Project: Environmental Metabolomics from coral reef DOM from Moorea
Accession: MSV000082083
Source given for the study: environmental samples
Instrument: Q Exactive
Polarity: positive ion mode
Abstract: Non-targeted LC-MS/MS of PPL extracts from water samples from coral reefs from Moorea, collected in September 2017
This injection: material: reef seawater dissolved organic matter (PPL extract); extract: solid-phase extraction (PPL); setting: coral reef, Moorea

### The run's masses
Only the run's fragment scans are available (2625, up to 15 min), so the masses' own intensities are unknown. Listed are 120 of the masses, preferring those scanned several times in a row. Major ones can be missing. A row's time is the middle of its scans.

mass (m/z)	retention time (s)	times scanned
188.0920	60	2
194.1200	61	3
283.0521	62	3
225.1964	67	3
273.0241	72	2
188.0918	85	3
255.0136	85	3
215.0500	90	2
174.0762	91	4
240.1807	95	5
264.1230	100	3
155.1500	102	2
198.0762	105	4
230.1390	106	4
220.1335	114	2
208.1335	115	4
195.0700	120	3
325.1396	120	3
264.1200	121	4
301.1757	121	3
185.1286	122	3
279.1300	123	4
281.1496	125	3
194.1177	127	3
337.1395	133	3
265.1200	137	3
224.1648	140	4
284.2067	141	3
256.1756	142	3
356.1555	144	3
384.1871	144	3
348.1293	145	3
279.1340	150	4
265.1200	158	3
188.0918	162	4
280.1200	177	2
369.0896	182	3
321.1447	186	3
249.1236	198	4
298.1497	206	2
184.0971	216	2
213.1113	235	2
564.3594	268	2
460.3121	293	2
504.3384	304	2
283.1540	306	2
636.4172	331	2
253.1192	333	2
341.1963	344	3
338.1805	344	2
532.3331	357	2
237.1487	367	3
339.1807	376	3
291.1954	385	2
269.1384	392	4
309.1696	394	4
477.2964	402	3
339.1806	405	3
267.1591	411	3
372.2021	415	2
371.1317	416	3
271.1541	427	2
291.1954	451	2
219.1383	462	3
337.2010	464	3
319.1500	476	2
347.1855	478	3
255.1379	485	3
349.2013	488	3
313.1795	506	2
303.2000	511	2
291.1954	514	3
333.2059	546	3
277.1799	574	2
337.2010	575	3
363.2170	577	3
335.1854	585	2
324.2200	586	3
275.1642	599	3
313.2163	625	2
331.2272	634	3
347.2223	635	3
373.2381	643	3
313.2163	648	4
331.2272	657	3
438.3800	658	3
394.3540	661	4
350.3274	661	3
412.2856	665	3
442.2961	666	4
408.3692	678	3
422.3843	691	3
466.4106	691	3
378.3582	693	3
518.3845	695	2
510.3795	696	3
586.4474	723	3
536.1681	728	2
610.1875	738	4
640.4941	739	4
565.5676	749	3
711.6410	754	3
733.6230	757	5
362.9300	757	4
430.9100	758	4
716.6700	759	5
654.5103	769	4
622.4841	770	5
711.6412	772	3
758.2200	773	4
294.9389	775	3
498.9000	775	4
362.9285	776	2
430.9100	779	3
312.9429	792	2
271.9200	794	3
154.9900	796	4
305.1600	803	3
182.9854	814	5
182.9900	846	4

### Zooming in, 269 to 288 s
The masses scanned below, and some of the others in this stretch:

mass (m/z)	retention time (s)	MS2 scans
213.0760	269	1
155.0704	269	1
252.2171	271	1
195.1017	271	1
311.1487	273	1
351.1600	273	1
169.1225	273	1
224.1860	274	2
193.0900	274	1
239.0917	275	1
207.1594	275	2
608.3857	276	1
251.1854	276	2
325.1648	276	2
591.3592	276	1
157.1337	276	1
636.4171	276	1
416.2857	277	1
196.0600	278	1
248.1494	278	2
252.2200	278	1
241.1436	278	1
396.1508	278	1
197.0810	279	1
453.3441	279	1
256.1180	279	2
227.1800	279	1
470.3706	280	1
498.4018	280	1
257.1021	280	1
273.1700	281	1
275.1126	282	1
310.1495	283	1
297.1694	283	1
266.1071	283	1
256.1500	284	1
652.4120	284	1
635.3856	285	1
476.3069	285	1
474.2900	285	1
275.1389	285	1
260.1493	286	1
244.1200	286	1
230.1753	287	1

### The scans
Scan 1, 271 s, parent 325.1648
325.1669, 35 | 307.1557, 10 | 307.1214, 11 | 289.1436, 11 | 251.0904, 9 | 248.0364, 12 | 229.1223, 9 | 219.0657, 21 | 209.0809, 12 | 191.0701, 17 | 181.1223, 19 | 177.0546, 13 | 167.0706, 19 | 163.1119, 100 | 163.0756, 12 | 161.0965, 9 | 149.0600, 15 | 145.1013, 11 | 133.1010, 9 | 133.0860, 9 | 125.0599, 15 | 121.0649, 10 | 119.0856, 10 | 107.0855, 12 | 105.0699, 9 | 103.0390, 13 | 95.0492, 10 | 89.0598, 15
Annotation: Likely formula C17H24O6 ([M+H]+, ion C17H25O6+).
Fragment ions: 89.0598 C4H9O2+; 95.0492 C6H7O+; 103.0390 C4H7O3+; 105.0699 C8H9+; 107.0855 C8H11+; 119.0856 C9H11+; 121.0649 C8H9O+; 125.0599 C7H9O2+; 133.0860 C6H13O3+; 133.1010 C10H13+; 149.0600 C9H9O2+; 161.0965 C11H13O+; 163.0756 C10H11O2+; 163.1119 C11H15O+; 167.0706 C9H11O3+; 177.0546 C10H9O3+; 181.1223 C11H17O2+; 191.0701 C11H11O3+; 209.0809 C11H13O4+; 229.1223 C15H17O2+; 289.1436 C17H21O4+ (loss of 2 H2O); 325.1669 C17H25O6+ (precursor)

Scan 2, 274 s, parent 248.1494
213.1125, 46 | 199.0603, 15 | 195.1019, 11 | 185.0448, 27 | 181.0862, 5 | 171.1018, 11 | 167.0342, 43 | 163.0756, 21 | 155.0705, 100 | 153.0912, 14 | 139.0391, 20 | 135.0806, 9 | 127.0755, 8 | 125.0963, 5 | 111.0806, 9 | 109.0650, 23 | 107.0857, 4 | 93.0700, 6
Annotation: Likely formula C11H18O5 ([M+NH4]+, ion C11H22NO5+).
Fragment ions: 93.0700 C7H9+; 109.0650 C7H9O+; 111.0806 C7H11O+; 125.0963 C8H13O+; 127.0755 C7H11O2+; 135.0806 C9H11O+; 153.0912 C9H13O2+; 155.0705 C8H11O3+; 163.0756 C10H11O2+; 171.1018 C9H15O3+ (loss of C2H7NO2); 181.0862 C10H13O3+; 195.1019 C11H15O3+ (loss of 2 H2O + NH3); 213.1125 C11H17O4+ (loss of H2O + NH3)

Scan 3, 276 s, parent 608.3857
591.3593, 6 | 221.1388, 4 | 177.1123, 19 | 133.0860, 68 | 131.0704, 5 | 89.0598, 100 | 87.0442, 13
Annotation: Tentative: HO-PEG13-OH (C26H54O14, [M+NH4]+), OCCOCCOCCOCCOCCOCCOCCOCCOCCOCCOCCOCCOCCO, or a close isomer.
Fragment ions: 87.0442 C4H7O2+; 89.0598 C4H9O2+; 133.0860 C6H13O3+; 177.1123 C8H17O4+; 221.1388 C10H21O5+

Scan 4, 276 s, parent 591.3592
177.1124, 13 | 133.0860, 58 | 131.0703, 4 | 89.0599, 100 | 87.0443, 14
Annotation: Elutes with scan 3, and the two masses fit one molecule, C26H54O14, as [M+NH4]+ there and [M+H]+ here. Neutral formula C26H54O14 ([M+H]+); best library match HO-PEG13-OH, SMILES C(COCCOCCOCCOCCO)OCCOCCOCCOCCOCCOCCOCCOCCO.
Fragment ions: 87.0443 C4H7O2+; 89.0599 C4H9O2+ from *CCOCCO; 131.0703 C6H11O3+; 133.0860 C6H13O3+ from *CCOCCOCCO; 177.1124 C8H17O4+ from *CCOCCOCCOCCO

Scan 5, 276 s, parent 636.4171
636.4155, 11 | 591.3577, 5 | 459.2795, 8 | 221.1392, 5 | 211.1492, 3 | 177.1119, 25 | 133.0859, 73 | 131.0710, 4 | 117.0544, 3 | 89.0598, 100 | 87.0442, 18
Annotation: Likely formula C28H58O14 ([M+NH4]+, ion C28H62NO14+). Likely class: Organooxygen compounds.
Fragment ions: 87.0442 C4H7O2+; 89.0598 C4H9O2+; 133.0859 C6H13O3+; 177.1119 C8H17O4+; 221.1392 C10H21O5+; 459.2795 C20H43O11+; 591.3577 C26H55O14+ (loss of C2H7N); 636.4155 C28H62NO14+ (precursor)
Chance of each structure for C28H58O14 [M+NH4]+: CCOCCOCCOCCOCCOCCOCCOCCOCCOCCOCCOCCOCCOCCO (19%); OCCOCCOCCOCCOCCOCCOCCCCOCCOCCOCCOCCOCCOCCO (in silico) (13%); not listed (68%)

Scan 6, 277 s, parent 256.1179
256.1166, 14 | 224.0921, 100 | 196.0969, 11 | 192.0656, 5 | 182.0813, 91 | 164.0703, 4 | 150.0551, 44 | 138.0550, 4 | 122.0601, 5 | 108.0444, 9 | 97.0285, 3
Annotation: The ion is C12H18NO5+.
Fragment ions: 108.0444 C6H6NO+; 122.0601 C7H8NO+; 150.0551 C8H8NO2+; 164.0703 C9H10NO2+ (loss of C3H8O3); 182.0813 C9H12NO3+ (loss of C3H6O2); 192.0656 C10H10NO3+; 196.0969 C10H14NO3+ (loss of C2H4O2); 224.0921 C11H14NO4+ (loss of CH4O); 256.1166 C12H18NO5+ (precursor)

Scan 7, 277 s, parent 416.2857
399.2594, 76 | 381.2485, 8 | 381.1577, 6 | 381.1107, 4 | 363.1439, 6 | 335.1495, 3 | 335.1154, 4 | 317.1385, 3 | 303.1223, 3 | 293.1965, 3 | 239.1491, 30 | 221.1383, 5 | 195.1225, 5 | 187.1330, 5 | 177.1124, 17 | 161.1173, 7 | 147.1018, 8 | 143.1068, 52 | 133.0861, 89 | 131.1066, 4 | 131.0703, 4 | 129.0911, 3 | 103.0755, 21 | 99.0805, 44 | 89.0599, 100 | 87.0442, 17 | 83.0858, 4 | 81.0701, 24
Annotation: Likely formula C18H38O9 ([M+NH4]+, ion C18H42NO9+). Likely class: Organooxygen compounds.
Fragment ions: 81.0701 C6H9+; 83.0858 C6H11+; 87.0442 C4H7O2+; 89.0599 C4H9O2+; 99.0805 C6H11O+; 103.0755 C5H11O2+; 131.0703 C6H11O3+; 133.0861 C6H13O3+; 143.1068 C8H15O2+; 147.1018 C7H15O3+; 161.1173 C8H17O3+; 177.1124 C8H17O4+; 187.1330 C10H19O3+; 195.1225 C8H19O5+; 221.1383 C10H21O5+; 239.1491 C10H23O6+; 381.2485 C18H37O8+ (loss of H2O + NH3); 399.2594 C18H39O9+ (loss of NH3)

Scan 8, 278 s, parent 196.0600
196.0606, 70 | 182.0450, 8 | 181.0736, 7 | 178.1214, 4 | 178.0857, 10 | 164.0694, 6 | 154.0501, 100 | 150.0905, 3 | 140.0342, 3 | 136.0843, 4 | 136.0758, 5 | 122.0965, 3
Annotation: Likely formula C9H9NO4 ([M+H]+, ion C9H10NO4+).
Fragment ions: 154.0501 C7H8NO3+ (loss of C2H2O); 182.0450 C8H8NO4+ (loss of CH2); 196.0606 C9H10NO4+ (precursor)
Chance of each structure for C9H9NO4 [M+H]+: COC(=O)c1cccc(C(=O)OC)n1 (40%); dimethyl pyridine-2,5-dicarboxylate, COC(=O)c1ccc(C(=O)OC)nc1 (4%); not listed (56%)

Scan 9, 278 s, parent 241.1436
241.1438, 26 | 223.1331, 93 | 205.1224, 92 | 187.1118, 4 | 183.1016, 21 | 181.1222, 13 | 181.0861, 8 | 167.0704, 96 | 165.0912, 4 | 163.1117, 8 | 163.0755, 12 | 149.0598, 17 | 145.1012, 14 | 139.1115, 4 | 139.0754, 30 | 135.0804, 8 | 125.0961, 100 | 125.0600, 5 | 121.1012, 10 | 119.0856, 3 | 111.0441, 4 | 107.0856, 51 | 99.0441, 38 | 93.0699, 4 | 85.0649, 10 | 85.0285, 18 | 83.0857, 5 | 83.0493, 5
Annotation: Likely formula C13H20O4 ([M+H]+, ion C13H21O4+).
Fragment ions: 83.0493 C5H7O+; 83.0857 C6H11+; 85.0285 C4H5O2+; 85.0649 C5H9O+; 93.0699 C7H9+; 99.0441 C5H7O2+; 107.0856 C8H11+; 111.0441 C6H7O2+; 121.1012 C9H13+; 125.0600 C7H9O2+; 125.0961 C8H13O+; 135.0804 C9H11O+; 139.0754 C8H11O2+; 163.0755 C10H11O2+; 163.1117 C11H15O+ (loss of C2H6O3); 167.0704 C9H11O3+ (loss of C4H10O); 181.0861 C10H13O3+ (loss of C3H8O); 181.1222 C11H17O2+ (loss of C2H4O2); 183.1016 C10H15O3+ (loss of C3H6O); 205.1224 C13H17O2+ (loss of 2 H2O); 223.1331 C13H19O3+ (loss of H2O); 241.1438 C13H21O4+ (precursor)

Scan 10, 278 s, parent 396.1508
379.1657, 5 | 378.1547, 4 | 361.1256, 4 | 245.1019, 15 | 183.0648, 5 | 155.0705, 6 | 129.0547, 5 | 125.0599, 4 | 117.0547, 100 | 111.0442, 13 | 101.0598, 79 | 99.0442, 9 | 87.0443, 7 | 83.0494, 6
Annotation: Tentative formulas, best first: C15H26NO11+ 0.88. If C15H26NO11+: fragment formulas: 245.1019 C11H17O6+, 183.0648 C9H11O4+, 155.0705 C8H11O3+, 129.0547 C6H9O3+, 117.0547 C5H9O3+, 111.0442 C6H7O2+, 101.0598 C5H9O2+, 99.0442 C5H7O2+, 87.0443 C4H7O2+, 83.0494 C5H7O+.

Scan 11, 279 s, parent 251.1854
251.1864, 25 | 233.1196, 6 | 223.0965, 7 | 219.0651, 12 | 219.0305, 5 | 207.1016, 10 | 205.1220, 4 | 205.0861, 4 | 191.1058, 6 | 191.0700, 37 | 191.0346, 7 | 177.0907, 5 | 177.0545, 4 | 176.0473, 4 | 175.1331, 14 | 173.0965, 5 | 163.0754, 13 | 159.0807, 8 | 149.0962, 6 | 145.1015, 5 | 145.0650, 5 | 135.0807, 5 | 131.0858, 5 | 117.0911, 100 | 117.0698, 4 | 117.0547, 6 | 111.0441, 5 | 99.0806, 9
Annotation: Likely formula C12H26O5 ([M+H]+, ion C12H27O5+). Likely class: Organooxygen compounds.
Fragment ions: 99.0806 C6H11O+; 111.0441 C6H7O2+; 117.0547 C5H9O3+; 117.0911 C6H13O2+; 135.0807 C9H11O+; 149.0962 C10H13O+; 175.1331 C9H19O3+ (loss of C3H8O2); 251.1864 C12H27O5+ (precursor)

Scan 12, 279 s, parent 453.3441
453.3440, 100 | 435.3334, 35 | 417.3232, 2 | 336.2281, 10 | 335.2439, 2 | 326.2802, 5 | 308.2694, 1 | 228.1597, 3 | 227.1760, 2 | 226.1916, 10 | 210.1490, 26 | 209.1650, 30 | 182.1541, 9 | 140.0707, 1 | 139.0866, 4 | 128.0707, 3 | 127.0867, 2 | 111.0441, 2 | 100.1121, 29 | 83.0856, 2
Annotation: The ion is C24H45N4O4+. Likely class: Lactams.
Fragment ions: 83.0856 C6H11+; 100.1121 C6H14N+; 111.0441 C6H7O2+; 127.0867 C6H11N2O+; 128.0707 C6H10NO2+; 139.0866 C7H11N2O+; 140.0707 C7H10NO2+; 182.1541 C11H20NO+; 209.1650 C12H21N2O+; 210.1490 C12H20NO2+; 226.1916 C12H24N3O+; 227.1760 C12H23N2O2+; 228.1597 C12H22NO3+; 326.2802 C18H36N3O2+; 335.2439 C18H31N4O2+; 336.2281 C18H30N3O3+; 417.3232 C24H41N4O2+ (loss of 2 H2O); 435.3334 C24H43N4O3+ (loss of H2O); 453.3440 C24H45N4O4+ (precursor)

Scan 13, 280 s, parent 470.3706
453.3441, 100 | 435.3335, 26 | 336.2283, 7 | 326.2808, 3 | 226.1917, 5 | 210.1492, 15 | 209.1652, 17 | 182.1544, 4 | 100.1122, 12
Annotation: Tentatively O=C1CCCCC(=O)NCCCCCCNC(=O)CCCCC(=O)NCCCCCCN1 (C24H44N4O4, [M+NH4]+). Likely class: Lactams.
Fragment ions: 100.1122 C6H14N+; 209.1652 C12H21N2O+; 210.1492 C12H20NO2+; 226.1917 C12H24N3O+; 435.3335 C24H43N4O3+ (loss of H2O + NH3); 453.3441 C24H45N4O4+ (loss of NH3)
Chance of each structure for C24H44N4O4 [M+NH4]+: O=C1CCCCC(=O)NCCCCCCNC(=O)CCCCC(=O)NCCCCCCN1 (68%); not listed (32%)

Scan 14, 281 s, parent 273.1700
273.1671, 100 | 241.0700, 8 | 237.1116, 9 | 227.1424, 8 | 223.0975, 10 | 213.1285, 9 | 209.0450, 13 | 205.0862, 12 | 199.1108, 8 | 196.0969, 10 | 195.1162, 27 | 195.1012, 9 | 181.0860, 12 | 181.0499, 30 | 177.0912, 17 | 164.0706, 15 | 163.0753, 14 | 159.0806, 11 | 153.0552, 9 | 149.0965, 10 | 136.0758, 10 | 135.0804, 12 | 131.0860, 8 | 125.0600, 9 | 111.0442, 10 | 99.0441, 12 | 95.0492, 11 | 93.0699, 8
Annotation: Low-mass fragments fit 136.0758 C8H10NO+, 125.0600 C7H9O2+, 111.0442 C6H7O2+, 99.0441 C5H7O2+, 95.0492 C6H7O+, 93.0699 C7H9+. Commonly read as 136.0758 (tyrosine immonium), though other structures fit.

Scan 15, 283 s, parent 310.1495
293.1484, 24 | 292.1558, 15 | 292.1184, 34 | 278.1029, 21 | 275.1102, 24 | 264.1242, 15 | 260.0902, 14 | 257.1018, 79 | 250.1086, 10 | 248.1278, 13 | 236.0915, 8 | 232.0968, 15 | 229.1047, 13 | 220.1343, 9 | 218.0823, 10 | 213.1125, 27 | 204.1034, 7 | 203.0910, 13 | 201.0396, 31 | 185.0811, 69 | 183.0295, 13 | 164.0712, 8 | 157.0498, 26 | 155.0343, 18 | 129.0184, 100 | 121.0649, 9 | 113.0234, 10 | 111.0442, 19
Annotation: Likely formula C12H20O8 ([M+NH4]+, ion C12H24NO8+).
Fragment ions: 111.0442 C6H7O2+; 113.0234 C5H5O3+; 121.0649 C8H9O+; 129.0184 C5H5O4+; 155.0343 C7H7O4+; 157.0498 C7H9O4+; 164.0712 C9H10NO2+; 185.0811 C9H13O4+; 203.0910 C9H15O5+; 213.1125 C11H17O4+; 257.1018 C12H17O6+ (loss of 2 H2O + NH3); 260.0902 C11H16O7+•

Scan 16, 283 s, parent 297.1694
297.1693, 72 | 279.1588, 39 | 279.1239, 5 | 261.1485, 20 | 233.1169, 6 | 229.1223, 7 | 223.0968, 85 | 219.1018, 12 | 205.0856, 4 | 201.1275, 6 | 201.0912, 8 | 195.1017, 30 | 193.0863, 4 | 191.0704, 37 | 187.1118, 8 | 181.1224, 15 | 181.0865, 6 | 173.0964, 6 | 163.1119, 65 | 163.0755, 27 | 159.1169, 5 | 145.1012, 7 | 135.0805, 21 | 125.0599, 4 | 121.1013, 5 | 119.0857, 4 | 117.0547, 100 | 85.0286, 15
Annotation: The ion is C16H25O5+.
Fragment ions: 85.0286 C4H5O2+; 117.0547 C5H9O3+; 119.0857 C9H11+; 121.1013 C9H13+; 125.0599 C7H9O2+; 135.0805 C9H11O+; 159.1169 C12H15+; 163.0755 C10H11O2+; 163.1119 C11H15O+; 181.0865 C10H13O3+; 181.1224 C11H17O2+; 187.1118 C13H15O+; 193.0863 C11H13O3+; 195.1017 C11H15O3+; 201.0912 C13H13O2+; 201.1275 C14H17O+; 219.1018 C13H15O3+; 223.0968 C12H15O4+ (loss of C4H10O); 229.1223 C15H17O2+; 233.1169 C14H17O3+; 261.1485 C16H21O3+ (loss of 2 H2O); 279.1588 C16H23O4+ (loss of H2O); 297.1693 C16H25O5+ (precursor)

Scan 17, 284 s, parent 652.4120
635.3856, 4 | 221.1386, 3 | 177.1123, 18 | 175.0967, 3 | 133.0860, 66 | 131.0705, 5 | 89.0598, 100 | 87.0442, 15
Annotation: [M+NH4]+ of C28H58O15. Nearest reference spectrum HO-PEG14-OH, C(COCCO)OCCOCCOCCOCCOCCOCCOCCOCCOCCOCCOCCOCCO; the fit is partial, so an isomer is as likely.
Fragment ions: 87.0442 C4H7O2+; 89.0598 C4H9O2+; 131.0705 C6H11O3+; 133.0860 C6H13O3+; 175.0967 C8H15O4+; 177.1123 C8H17O4+; 221.1386 C10H21O5+; 635.3856 C28H59O15+ (loss of NH3)

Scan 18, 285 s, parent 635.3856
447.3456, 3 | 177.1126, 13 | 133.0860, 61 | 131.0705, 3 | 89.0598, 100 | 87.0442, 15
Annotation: Elutes with scan 17, and together they fit one molecule, C28H58O15, as [M+NH4]+ there and [M+H]+ here. Likely HO-PEG14-OH, OCCOCCOCCOCCOCCOCCOCCOCCOCCOCCOCCOCCOCCOCCO (C28H58O15, [M+H]+). Likely class: Organooxygen compounds.
Fragment ions: 87.0442 C4H7O2+; 89.0598 C4H9O2+ from *CCOCCO; 133.0860 C6H13O3+ from *CCOCCOCCO; 177.1126 C8H17O4+ from *CCOCCOCCOCCO
Chance of each structure for C28H58O15 [M+H]+: HO-PEG14-OH, OCCOCCOCCOCCOCCOCCOCCOCCOCCOCCOCCOCCOCCOCCO (83%); not listed (17%)

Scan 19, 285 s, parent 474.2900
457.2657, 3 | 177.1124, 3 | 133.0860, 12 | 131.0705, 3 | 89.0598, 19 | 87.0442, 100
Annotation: Likely formula C20H40O11 ([M+NH4]+, ion C20H44NO11+). Likely class: Organooxygen compounds.
Fragment ions: 87.0442 C4H7O2+; 89.0598 C4H9O2+; 133.0860 C6H13O3+
Chance of each structure for C20H40O11 [M+NH4]+: CC(=O)OCCOCCOCCOCCOCCOCCOCCOCCOCCO (in silico) (23%); not listed (77%)

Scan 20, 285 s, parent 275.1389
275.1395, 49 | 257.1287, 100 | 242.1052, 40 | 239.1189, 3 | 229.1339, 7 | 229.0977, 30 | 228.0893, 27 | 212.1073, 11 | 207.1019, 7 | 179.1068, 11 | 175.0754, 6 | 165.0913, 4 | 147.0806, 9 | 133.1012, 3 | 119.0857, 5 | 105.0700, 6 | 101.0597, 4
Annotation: Likely formula C15H18N2O3 ([M+H]+, ion C15H19N2O3+).
Fragment ions: 105.0700 C8H9+; 119.0857 C9H11+; 147.0806 C10H11O+; 175.0754 C11H11O2+; 179.1068 C11H15O2+ (loss of C4H4N2O); 207.1019 C12H15O3+ (loss of C3H4N2); 212.1073 C14H14NO+ (loss of CH5NO2); 228.0893 C13H12N2O2+•; 229.0977 C13H13N2O2+ (loss of C2H6O); 229.1339 C14H17N2O+ (loss of CH2O2); 242.1052 C14H14N2O2+•; 257.1287 C15H17N2O2+ (loss of H2O); 275.1395 C15H19N2O3+ (precursor)

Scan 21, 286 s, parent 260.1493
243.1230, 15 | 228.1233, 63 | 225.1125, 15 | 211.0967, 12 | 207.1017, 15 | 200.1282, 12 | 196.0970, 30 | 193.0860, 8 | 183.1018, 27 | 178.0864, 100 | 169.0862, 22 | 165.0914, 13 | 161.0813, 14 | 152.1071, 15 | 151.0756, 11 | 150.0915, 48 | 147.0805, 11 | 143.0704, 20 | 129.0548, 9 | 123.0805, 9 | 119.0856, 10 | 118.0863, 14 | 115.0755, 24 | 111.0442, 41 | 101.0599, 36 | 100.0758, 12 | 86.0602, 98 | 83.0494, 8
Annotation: The ion is C12H22NO5+.
Fragment ions: 83.0494 C5H7O+; 86.0602 C4H8NO+; 100.0758 C5H10NO+; 101.0599 C5H9O2+; 111.0442 C6H7O2+; 115.0755 C6H11O2+; 118.0863 C5H12NO2+; 119.0856 C9H11+; 123.0805 C8H11O+; 129.0548 C6H9O3+; 143.0704 C7H11O3+; 147.0805 C10H11O+; 150.0915 C9H12NO+; 151.0756 C9H11O2+; 152.1071 C9H14NO+; 161.0813 C7H13O4+ (loss of C5H9NO); 165.0914 C10H13O2+; 169.0862 C9H13O3+ (loss of C3H9NO2); 178.0864 C10H12NO2+; 183.1018 C10H15O3+ (loss of C2H7NO2); 193.0860 C11H13O3+; 196.0970 C10H14NO3+; 200.1282 C10H18NO3+ (loss of C2H4O2); 207.1017 C12H15O3+ (loss of 2 H2O + NH3); 211.0967 C11H15O4+; 225.1125 C12H17O4+ (loss of H2O + NH3); 228.1233 C11H18NO4+ (loss of CH4O); 243.1230 C12H19O5+ (loss of NH3)

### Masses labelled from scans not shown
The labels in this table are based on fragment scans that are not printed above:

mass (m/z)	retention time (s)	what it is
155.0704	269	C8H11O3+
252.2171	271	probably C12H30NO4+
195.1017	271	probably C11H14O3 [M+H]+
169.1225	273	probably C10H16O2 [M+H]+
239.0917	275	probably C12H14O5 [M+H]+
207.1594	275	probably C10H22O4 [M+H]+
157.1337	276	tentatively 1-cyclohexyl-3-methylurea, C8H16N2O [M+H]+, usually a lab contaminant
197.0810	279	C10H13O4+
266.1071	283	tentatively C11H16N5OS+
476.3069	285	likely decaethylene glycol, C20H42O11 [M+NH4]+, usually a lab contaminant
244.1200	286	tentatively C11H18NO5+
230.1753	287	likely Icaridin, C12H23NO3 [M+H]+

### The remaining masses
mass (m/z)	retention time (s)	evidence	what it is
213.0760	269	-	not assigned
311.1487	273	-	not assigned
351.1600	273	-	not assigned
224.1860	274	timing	probably [M+NH4]+ of the molecule that gives 207.1594 (C10H22O4)
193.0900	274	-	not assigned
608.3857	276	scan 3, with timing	probably [M+NH4]+ of the molecule that gives 591.3592 (putatively HO-PEG13-OH), usually a lab contaminant
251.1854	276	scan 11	probably C12H26O5 [M+H]+
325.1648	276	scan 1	probably C17H24O6 [M+H]+
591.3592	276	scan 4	putatively HO-PEG13-OH, C26H54O14 [M+H]+, usually a lab contaminant
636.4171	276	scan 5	probably C28H58O14 [M+NH4]+, in a PEG-type series, so probably a contaminant
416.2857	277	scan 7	probably C18H38O9 [M+NH4]+, in a PEG-type series, so probably a contaminant
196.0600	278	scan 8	probably C9H9NO4 [M+H]+
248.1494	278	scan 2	probably C11H18O5 [M+NH4]+
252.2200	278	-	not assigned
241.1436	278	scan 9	probably C13H20O4 [M+H]+
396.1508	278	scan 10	not assigned
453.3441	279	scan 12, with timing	probably [M+H]+ of the molecule that gives 470.3706 (tentatively O=C1CCCCC(=O)NCCCCCCNC(=O)CCCCC(=O)NCCCCCCN1), usually a lab contaminant
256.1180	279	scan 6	C12H18NO5+
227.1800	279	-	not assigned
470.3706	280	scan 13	tentatively O=C1CCCCC(=O)NCCCCCCNC(=O)CCCCC(=O)NCCCCCCN1, C24H44N4O4 [M+NH4]+, usually a lab contaminant
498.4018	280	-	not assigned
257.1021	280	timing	probably [M+H-2H2O]+ of the molecule that gives 310.1495 (C12H20O8)
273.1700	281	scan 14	not assigned
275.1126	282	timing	probably [M+H-H2O]+ of the molecule that gives 310.1495 (C12H20O8)
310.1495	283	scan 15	probably C12H20O8 [M+NH4]+
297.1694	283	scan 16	C16H25O5+
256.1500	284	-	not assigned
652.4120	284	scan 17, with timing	probably [M+NH4]+ of the molecule that gives 635.3856 (likely HO-PEG14-OH), usually a lab contaminant
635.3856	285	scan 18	likely HO-PEG14-OH, C28H58O15 [M+H]+, usually a lab contaminant
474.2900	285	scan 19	probably C20H40O11 [M+NH4]+
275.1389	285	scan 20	probably C15H18N2O3 [M+H]+
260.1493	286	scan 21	C12H22NO5+

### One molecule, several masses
- At 275 s, 2 masses probably come from one molecule, C10H22O4: 207.1594 [M+H]+ and 224.1860 [M+NH4]+.
- At 276 s, 2 masses probably come from one molecule, putatively HO-PEG13-OH (C26H54O14), usually a lab contaminant: 591.3592 [M+H]+ and 608.3857 [M+NH4]+.
- At 280 s, 2 masses probably come from one molecule, tentatively O=C1CCCCC(=O)NCCCCCCNC(=O)CCCCC(=O)NCCCCCCN1 (C24H44N4O4), usually a lab contaminant: 470.3706 [M+NH4]+ and 453.3441 [M+H]+.
- At 283 s, 3 masses probably come from one molecule, C12H20O8: 310.1495 [M+NH4]+, 275.1126 [M+H-H2O]+ and 257.1021 [M+H-2H2O]+.
- At 285 s, 2 masses probably come from one molecule, likely HO-PEG14-OH (C28H58O15), usually a lab contaminant: 635.3856 [M+H]+ and 652.4120 [M+NH4]+.